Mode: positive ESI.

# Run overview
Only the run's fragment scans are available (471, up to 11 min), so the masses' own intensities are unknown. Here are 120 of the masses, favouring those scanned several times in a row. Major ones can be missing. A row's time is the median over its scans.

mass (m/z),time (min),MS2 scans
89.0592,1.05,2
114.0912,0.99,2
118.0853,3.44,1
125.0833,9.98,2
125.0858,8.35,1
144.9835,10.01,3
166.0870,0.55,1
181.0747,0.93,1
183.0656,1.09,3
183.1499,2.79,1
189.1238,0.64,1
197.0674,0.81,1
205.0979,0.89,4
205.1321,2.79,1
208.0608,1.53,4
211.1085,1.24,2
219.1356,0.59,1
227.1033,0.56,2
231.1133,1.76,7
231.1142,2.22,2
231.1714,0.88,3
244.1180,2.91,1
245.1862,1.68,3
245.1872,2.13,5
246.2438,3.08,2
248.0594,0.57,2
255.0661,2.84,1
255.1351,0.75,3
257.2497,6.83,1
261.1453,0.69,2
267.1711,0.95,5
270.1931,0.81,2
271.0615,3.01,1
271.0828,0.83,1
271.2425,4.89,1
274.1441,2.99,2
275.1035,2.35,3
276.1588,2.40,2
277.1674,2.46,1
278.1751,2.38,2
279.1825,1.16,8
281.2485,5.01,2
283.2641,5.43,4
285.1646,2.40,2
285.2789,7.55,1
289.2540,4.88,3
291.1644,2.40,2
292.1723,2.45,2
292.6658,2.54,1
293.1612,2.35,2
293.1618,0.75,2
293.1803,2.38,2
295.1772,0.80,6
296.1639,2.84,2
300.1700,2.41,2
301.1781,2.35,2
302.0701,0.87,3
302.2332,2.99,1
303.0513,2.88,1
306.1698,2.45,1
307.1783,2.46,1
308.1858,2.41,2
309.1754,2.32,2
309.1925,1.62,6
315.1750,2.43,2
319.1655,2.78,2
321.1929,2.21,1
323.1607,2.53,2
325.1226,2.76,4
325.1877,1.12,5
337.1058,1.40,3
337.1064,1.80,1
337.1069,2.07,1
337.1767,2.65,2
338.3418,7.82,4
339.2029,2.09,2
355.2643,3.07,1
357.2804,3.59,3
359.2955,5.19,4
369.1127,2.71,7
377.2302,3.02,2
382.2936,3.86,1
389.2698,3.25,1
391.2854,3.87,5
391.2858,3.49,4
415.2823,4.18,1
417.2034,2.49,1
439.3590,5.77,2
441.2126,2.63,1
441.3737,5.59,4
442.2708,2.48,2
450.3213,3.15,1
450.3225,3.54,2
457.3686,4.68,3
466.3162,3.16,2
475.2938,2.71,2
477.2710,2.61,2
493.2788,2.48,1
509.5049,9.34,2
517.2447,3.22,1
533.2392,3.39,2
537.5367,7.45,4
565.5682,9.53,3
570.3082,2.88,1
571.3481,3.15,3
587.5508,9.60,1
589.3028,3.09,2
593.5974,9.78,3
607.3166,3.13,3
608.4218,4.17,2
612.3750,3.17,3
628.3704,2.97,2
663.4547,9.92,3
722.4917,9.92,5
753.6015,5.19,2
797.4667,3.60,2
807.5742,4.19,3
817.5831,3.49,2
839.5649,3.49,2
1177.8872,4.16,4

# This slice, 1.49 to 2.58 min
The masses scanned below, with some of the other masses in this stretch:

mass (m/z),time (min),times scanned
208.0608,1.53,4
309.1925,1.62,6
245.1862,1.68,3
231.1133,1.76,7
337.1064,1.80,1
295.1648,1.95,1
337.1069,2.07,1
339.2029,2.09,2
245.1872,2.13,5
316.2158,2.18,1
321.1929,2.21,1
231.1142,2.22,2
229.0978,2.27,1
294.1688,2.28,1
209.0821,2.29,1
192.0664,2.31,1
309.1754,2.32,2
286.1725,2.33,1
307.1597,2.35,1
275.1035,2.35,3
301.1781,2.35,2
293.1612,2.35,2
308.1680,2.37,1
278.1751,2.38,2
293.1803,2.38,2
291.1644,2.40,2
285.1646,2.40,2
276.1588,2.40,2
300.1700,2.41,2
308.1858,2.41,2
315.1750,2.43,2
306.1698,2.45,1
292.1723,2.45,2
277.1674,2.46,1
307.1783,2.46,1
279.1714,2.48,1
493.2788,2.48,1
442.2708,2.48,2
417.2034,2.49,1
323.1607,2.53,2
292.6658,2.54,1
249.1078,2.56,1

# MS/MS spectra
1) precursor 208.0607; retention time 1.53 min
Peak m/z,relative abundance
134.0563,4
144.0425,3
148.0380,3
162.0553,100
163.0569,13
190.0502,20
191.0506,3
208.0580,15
Ion C10H10NO4+, likely [M+H]+ of C10H9NO4; structure open.
Candidates for C10H9NO4 [M+H]+, with the chance of each: 2-(6-hydroxy-2-oxo-1,3-dihydroindol-3-yl)acetic acid, O=C(O)CC1C(=O)Nc2cc(O)ccc21 0.08; 2-(7-hydroxy-2-oxo-1,3-dihydroindol-3-yl)acetic acid, O=C(O)CC1C(=O)Nc2c(O)cccc21 0.07; 2-(5-hydroxy-2-oxo-1,3-dihydroindol-3-yl)acetic acid, O=C(O)CC1C(=O)Nc2ccc(O)cc21 (in silico) 0.05; not listed 0.80

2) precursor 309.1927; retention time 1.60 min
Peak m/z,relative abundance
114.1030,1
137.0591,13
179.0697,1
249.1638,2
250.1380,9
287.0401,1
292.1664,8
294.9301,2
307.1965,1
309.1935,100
Mass differences fit NH3 to 292.1664. Ion C15H25N4O3+, likely [M+H]+ of C15H24N4O3; structure open.
Candidates for C15H24N4O3 [M+H]+, with the chance of each: CCOc1ccc(OCC(=O)NCCCCNC(=N)N)cc1 (in silico) 0.11; COc1cc(CCC(=O)NCCCCNC(=N)N)ccc1O (in silico) 0.03; not listed 0.86

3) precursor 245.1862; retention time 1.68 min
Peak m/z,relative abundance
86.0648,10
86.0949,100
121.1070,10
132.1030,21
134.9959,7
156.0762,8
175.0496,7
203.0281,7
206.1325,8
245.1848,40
The ion is C12H25N2O3+. This scan alone may not settle the call.

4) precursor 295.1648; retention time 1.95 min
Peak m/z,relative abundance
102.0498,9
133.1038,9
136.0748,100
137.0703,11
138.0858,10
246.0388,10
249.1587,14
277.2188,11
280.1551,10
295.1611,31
Fragments: 249.1587 C14H21N2O2+, 136.0748 C8H10NO+. Ion C15H23N2O4+, likely [M+H]+ of C15H22N2O4; structure open. Class: Carboxylic acids and derivatives.
Candidates for C15H22N2O4 [M+H]+, with the chance of each: H-Tyr-Leu-OH, CC(C)CC(NC(=O)C(N)Cc1ccc(O)cc1)C(=O)O 0.13; not listed 0.87

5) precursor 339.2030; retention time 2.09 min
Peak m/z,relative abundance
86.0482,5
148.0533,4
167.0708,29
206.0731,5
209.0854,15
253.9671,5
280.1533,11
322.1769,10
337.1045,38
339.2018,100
Mass differences fit NH3 to 322.1769. Formula: undetermined. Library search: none.

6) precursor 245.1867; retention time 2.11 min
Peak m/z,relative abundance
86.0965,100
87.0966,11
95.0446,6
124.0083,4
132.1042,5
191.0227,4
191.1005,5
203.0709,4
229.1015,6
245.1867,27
Ion C12H25N2O3+, likely [M+H]+ of C12H24N2O3; structure open. Class: Carboxylic acids and derivatives. This scan alone may not settle the call.
Candidates for C12H24N2O3 [M+H]+, with the chance of each: Leucylleucine, CC(C)CC(N)C(=O)NC(CC(C)C)C(=O)O 0.12; H-Leu-Ile-OH, CCC(C)C(NC(=O)C(N)CC(C)C)C(=O)O 0.11; not listed 0.77

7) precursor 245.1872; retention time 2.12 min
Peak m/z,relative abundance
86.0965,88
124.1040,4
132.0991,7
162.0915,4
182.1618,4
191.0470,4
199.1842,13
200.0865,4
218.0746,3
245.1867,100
Ion C12H25N2O3+, likely [M+H]+ of C12H24N2O3; structure open. Class: Carboxylic acids and derivatives. This scan alone may not settle the call.

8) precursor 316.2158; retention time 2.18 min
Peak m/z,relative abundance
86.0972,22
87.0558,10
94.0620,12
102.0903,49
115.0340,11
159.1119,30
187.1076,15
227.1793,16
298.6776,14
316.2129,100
Low-mass fragments fit 87.0558 C3H7N2O+, 86.0972 C5H12N+. Formula: undetermined. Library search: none.

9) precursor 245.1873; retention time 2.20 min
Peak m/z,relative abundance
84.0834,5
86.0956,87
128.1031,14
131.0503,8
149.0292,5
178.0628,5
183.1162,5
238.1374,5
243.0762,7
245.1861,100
Ion C12H25N2O3+, likely [M+H]+ of C12H24N2O3; structure open. Class: Carboxylic acids and derivatives.
Candidates for C12H24N2O3 [M+H]+, with the chance of each: Leucylleucine, CC(C)CC(N)C(=O)NC(CC(C)C)C(=O)O 0.10; H-Leu-Ile-OH, CCC(C)C(NC(=O)C(N)CC(C)C)C(=O)O 0.04; not listed 0.86

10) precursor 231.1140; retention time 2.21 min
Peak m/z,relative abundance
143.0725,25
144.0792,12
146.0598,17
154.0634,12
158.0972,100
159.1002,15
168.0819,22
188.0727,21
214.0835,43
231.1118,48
[M+H]+ of C13H14N2O2, probably Tetrahydroharman-3-carboxylic acid, CC1NC(C(=O)O)Cc2c1[nH]c1ccccc21. Class: Harmala alkaloids. This scan alone may not settle the call.
Candidates for C13H14N2O2 [M+H]+, with the chance of each: Tetrahydroharman-3-carboxylic acid, CC1NC(C(=O)O)Cc2c1[nH]c1ccccc21 0.80; not listed 0.20

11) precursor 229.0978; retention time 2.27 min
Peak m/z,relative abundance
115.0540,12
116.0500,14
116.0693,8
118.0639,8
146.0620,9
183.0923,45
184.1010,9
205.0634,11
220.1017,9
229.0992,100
Mass differences fit CH2O2 to 183.0923. Candidate ion formulas, none certain: C13H13N2O2+, score 0.92. The first would be C13H12N2O2 as [M+H]+. If C13H13N2O2+: peaks explained: 183.0923 C12H11N2+, 116.0500 C8H6N+, 115.0540 C9H7+. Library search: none.

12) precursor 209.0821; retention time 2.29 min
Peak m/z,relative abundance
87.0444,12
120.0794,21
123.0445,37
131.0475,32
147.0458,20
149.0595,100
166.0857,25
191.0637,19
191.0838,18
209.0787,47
Low-mass fragments fit 123.0445 C7H7O2+, 87.0444 C4H7O2+. Formula: undetermined. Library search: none.

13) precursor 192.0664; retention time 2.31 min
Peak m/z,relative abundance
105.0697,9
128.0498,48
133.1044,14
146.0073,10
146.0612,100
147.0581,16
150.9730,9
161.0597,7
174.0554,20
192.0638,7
Mass differences fit H2O to 174.0554, CH2O2 to 146.0612, CH2O2 + H2O to 128.0498. The ion is C10H10NO3+. This scan alone may not settle the call.

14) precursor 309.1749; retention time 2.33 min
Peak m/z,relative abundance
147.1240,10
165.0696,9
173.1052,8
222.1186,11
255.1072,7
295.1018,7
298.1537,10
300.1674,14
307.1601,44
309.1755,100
Low-mass fragments fit 147.1240 C5H15N4O+. Formula: undetermined. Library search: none.

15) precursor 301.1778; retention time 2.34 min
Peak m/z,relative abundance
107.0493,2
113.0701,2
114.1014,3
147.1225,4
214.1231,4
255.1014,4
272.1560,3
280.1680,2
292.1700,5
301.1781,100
Low-mass fragments fit 114.1014 C5H12N3+. Formula: undetermined. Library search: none.

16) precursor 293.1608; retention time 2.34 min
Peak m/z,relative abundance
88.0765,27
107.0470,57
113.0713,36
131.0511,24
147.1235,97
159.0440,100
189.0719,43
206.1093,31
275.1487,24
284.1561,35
Mass differences fit H2O to 275.1487. Low-mass fragments fit 147.1235 C5H15N4O+, 113.0713 C5H9N2O+, 88.0765 C4H10NO+. Candidate ion formulas, none certain: C14H21N4O3+, score 0.25. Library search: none.

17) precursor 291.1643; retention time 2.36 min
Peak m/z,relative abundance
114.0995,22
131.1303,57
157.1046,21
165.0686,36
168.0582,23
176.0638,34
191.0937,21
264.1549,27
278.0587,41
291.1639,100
Formula: undetermined. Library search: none.

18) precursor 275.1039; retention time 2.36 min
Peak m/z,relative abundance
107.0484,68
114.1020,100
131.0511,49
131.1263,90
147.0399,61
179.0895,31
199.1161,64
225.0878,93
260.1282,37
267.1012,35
The ion is C14H15N2O4+. This scan alone may not settle the call. Much of the strong signal is not assigned to this ion.

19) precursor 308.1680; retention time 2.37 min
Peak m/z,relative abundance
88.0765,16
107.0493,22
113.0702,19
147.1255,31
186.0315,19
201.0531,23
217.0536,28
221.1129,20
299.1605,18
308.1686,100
Low-mass fragments fit 113.0702 C5H9N2O+, 88.0765 C4H10NO+. Formula: undetermined. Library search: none.

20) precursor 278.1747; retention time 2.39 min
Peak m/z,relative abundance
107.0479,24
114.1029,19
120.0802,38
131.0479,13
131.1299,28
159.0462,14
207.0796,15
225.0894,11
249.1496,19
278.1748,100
Ion C16H24NO3+, likely [M+H]+ of C16H23NO3; structure open.

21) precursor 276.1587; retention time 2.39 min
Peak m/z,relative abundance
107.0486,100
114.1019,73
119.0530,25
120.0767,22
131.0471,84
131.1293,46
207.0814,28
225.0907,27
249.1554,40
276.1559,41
Low-mass fragments fit 131.1293 C5H15N4+, 114.1019 C5H12N3+. Formula: undetermined. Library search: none.

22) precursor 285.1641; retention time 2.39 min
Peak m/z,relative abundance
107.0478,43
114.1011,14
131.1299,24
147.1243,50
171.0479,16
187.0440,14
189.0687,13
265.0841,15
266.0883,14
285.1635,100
Low-mass fragments fit 147.1243 C5H15N4O+, 131.1299 C5H15N4+. Formula: undetermined. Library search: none.

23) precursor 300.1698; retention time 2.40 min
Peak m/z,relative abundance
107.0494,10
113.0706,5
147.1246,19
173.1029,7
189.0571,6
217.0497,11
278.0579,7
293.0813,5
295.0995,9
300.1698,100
Low-mass fragments fit 147.1246 C5H15N4O+, 113.0706 C5H9N2O+. Formula: undetermined. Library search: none.

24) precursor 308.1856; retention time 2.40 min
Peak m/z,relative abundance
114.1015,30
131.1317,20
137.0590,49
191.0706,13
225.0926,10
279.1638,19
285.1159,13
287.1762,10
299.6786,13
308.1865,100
Ion C17H26NO4+, likely [M+H]+ of C17H25NO4; structure open.

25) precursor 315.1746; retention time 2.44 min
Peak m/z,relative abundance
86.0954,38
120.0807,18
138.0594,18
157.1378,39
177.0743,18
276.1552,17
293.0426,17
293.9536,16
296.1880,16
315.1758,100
Low-mass fragments fit 120.0807 C8H10N+, 86.0954 C5H12N+. Formula: undetermined. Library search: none.

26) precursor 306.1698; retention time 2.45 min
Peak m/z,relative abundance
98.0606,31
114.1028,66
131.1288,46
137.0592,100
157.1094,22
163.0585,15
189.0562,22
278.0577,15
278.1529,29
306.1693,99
Tentative composition C17H24NO4+.

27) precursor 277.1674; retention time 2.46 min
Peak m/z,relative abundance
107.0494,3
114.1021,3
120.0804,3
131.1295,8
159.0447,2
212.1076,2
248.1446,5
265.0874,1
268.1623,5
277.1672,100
Low-mass fragments fit 131.1295 C5H15N4+, 120.0804 C8H10N+, 114.1021 C5H12N3+. Formula: undetermined. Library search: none.

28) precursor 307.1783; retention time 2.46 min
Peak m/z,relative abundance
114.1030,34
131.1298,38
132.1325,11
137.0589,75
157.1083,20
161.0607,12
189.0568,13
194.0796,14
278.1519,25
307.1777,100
Low-mass fragments fit 131.1298 C5H15N4+. Formula: undetermined. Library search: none.

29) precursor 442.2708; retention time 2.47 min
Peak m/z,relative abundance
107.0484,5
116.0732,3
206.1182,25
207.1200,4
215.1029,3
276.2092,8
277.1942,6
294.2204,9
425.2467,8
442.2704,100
Assigned ions: 294.2204 C21H28N+, 277.1942 C21H25+, 206.1182 C12H16NO2+, 107.0484 C7H7O+. Ion C25H36N3O4+, likely [M+H]+ of C25H35N3O4; structure open. Class: Phenols.
Candidates for C25H35N3O4 [M+H]+, with the chance of each: NCCCCN(CCCNC(=O)CCc1ccc(O)cc1)C(=O)CCc1ccc(O)cc1 (in silico) 0.11; O=C(CCc1ccc(O)cc1)NCCCCNCCCNC(=O)CCc1ccc(O)cc1 (in silico) 0.05; not listed 0.84

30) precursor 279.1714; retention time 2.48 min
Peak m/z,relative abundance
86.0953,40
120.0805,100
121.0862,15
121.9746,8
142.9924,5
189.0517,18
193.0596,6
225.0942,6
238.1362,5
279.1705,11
[M+H]+ of C15H22N2O3; a weak lead is H-Leu-Phe-OH, CC(C)CC(N)C(=O)NC(Cc1ccccc1)C(=O)O or something close to it. Class: Carboxylic acids and derivatives.
Candidates for C15H22N2O3 [M+H]+, with the chance of each: H-Leu-Phe-OH, CC(C)CC(N)C(=O)NC(Cc1ccccc1)C(=O)O 0.21; H-Ile-Phe, CCC(C)C(N)C(=O)NC(Cc1ccccc1)C(=O)O 0.04; not listed 0.75

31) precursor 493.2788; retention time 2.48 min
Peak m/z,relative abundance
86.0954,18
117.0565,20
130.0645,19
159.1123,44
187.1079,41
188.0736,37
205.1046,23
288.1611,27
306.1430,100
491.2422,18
Low-mass fragments fit 130.0645 C9H8N+, 86.0954 C5H12N+. Formula: undetermined. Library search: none.

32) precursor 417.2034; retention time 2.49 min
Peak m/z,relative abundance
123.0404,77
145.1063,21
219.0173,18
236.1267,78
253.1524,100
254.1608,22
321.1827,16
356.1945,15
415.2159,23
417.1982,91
Tentative composition C22H29N2O6+.
Candidates for C22H28N2O6 [M+H]+, with the chance of each: O=C(CCc1ccc(O)cc1O)NCCCCNC(=O)CCc1ccc(O)cc1O 0.10; COc1cc(CC(=O)NCCCCNC(=O)Cc2ccc(O)c(OC)c2)ccc1O 0.04; not listed 0.86

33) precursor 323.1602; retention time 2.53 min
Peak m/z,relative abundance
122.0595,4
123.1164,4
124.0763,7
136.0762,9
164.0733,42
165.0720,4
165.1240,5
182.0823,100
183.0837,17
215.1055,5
Tentative composition C16H23N2O5+. This scan alone may not settle the call.

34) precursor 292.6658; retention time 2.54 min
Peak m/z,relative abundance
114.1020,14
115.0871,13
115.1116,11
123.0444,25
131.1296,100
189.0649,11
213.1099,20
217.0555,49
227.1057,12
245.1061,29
Formula: undetermined. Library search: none.

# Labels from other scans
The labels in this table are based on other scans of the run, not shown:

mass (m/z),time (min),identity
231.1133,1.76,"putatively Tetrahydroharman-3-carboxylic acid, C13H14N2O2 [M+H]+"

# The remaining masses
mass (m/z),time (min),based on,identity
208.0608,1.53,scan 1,probably C10H9NO4 [M+H]+
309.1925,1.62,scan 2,probably C15H24N4O3 [M+H]+
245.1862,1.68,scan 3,probably C12H25N2O3+
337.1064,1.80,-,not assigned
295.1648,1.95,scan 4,probably C15H22N2O4 [M+H]+
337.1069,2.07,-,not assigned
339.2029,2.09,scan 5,not assigned
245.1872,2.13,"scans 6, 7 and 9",probably C12H24N2O3 [M+H]+
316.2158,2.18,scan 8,not assigned
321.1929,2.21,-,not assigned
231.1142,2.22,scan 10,"likely Tetrahydroharman-3-carboxylic acid, C13H14N2O2 [M+H]+"
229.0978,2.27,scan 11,not assigned
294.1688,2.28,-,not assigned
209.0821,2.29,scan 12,not assigned
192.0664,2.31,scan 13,probably C10H10NO3+
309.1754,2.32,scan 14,not assigned
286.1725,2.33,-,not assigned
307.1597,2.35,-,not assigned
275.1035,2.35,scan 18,probably C14H15N2O4+ (the spectrum may be mixed)
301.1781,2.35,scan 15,not assigned
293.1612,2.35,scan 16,not assigned
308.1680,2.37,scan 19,not assigned
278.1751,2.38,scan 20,probably C16H23NO3 [M+H]+
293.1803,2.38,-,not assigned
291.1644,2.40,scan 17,not assigned
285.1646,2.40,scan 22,not assigned
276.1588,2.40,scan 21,not assigned
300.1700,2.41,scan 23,not assigned
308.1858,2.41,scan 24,probably C17H25NO4 [M+H]+
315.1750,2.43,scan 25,not assigned
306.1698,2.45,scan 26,tentatively C17H24NO4+
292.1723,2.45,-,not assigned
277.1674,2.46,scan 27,not assigned
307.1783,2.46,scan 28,not assigned
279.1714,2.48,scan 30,"tentatively H-Leu-Phe-OH or an isomer, C15H22N2O3 [M+H]+"
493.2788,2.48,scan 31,not assigned
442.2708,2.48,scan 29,probably C25H35N3O4 [M+H]+
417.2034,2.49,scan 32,tentatively C22H29N2O6+
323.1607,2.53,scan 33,tentatively C16H23N2O5+
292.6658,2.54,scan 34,not assigned
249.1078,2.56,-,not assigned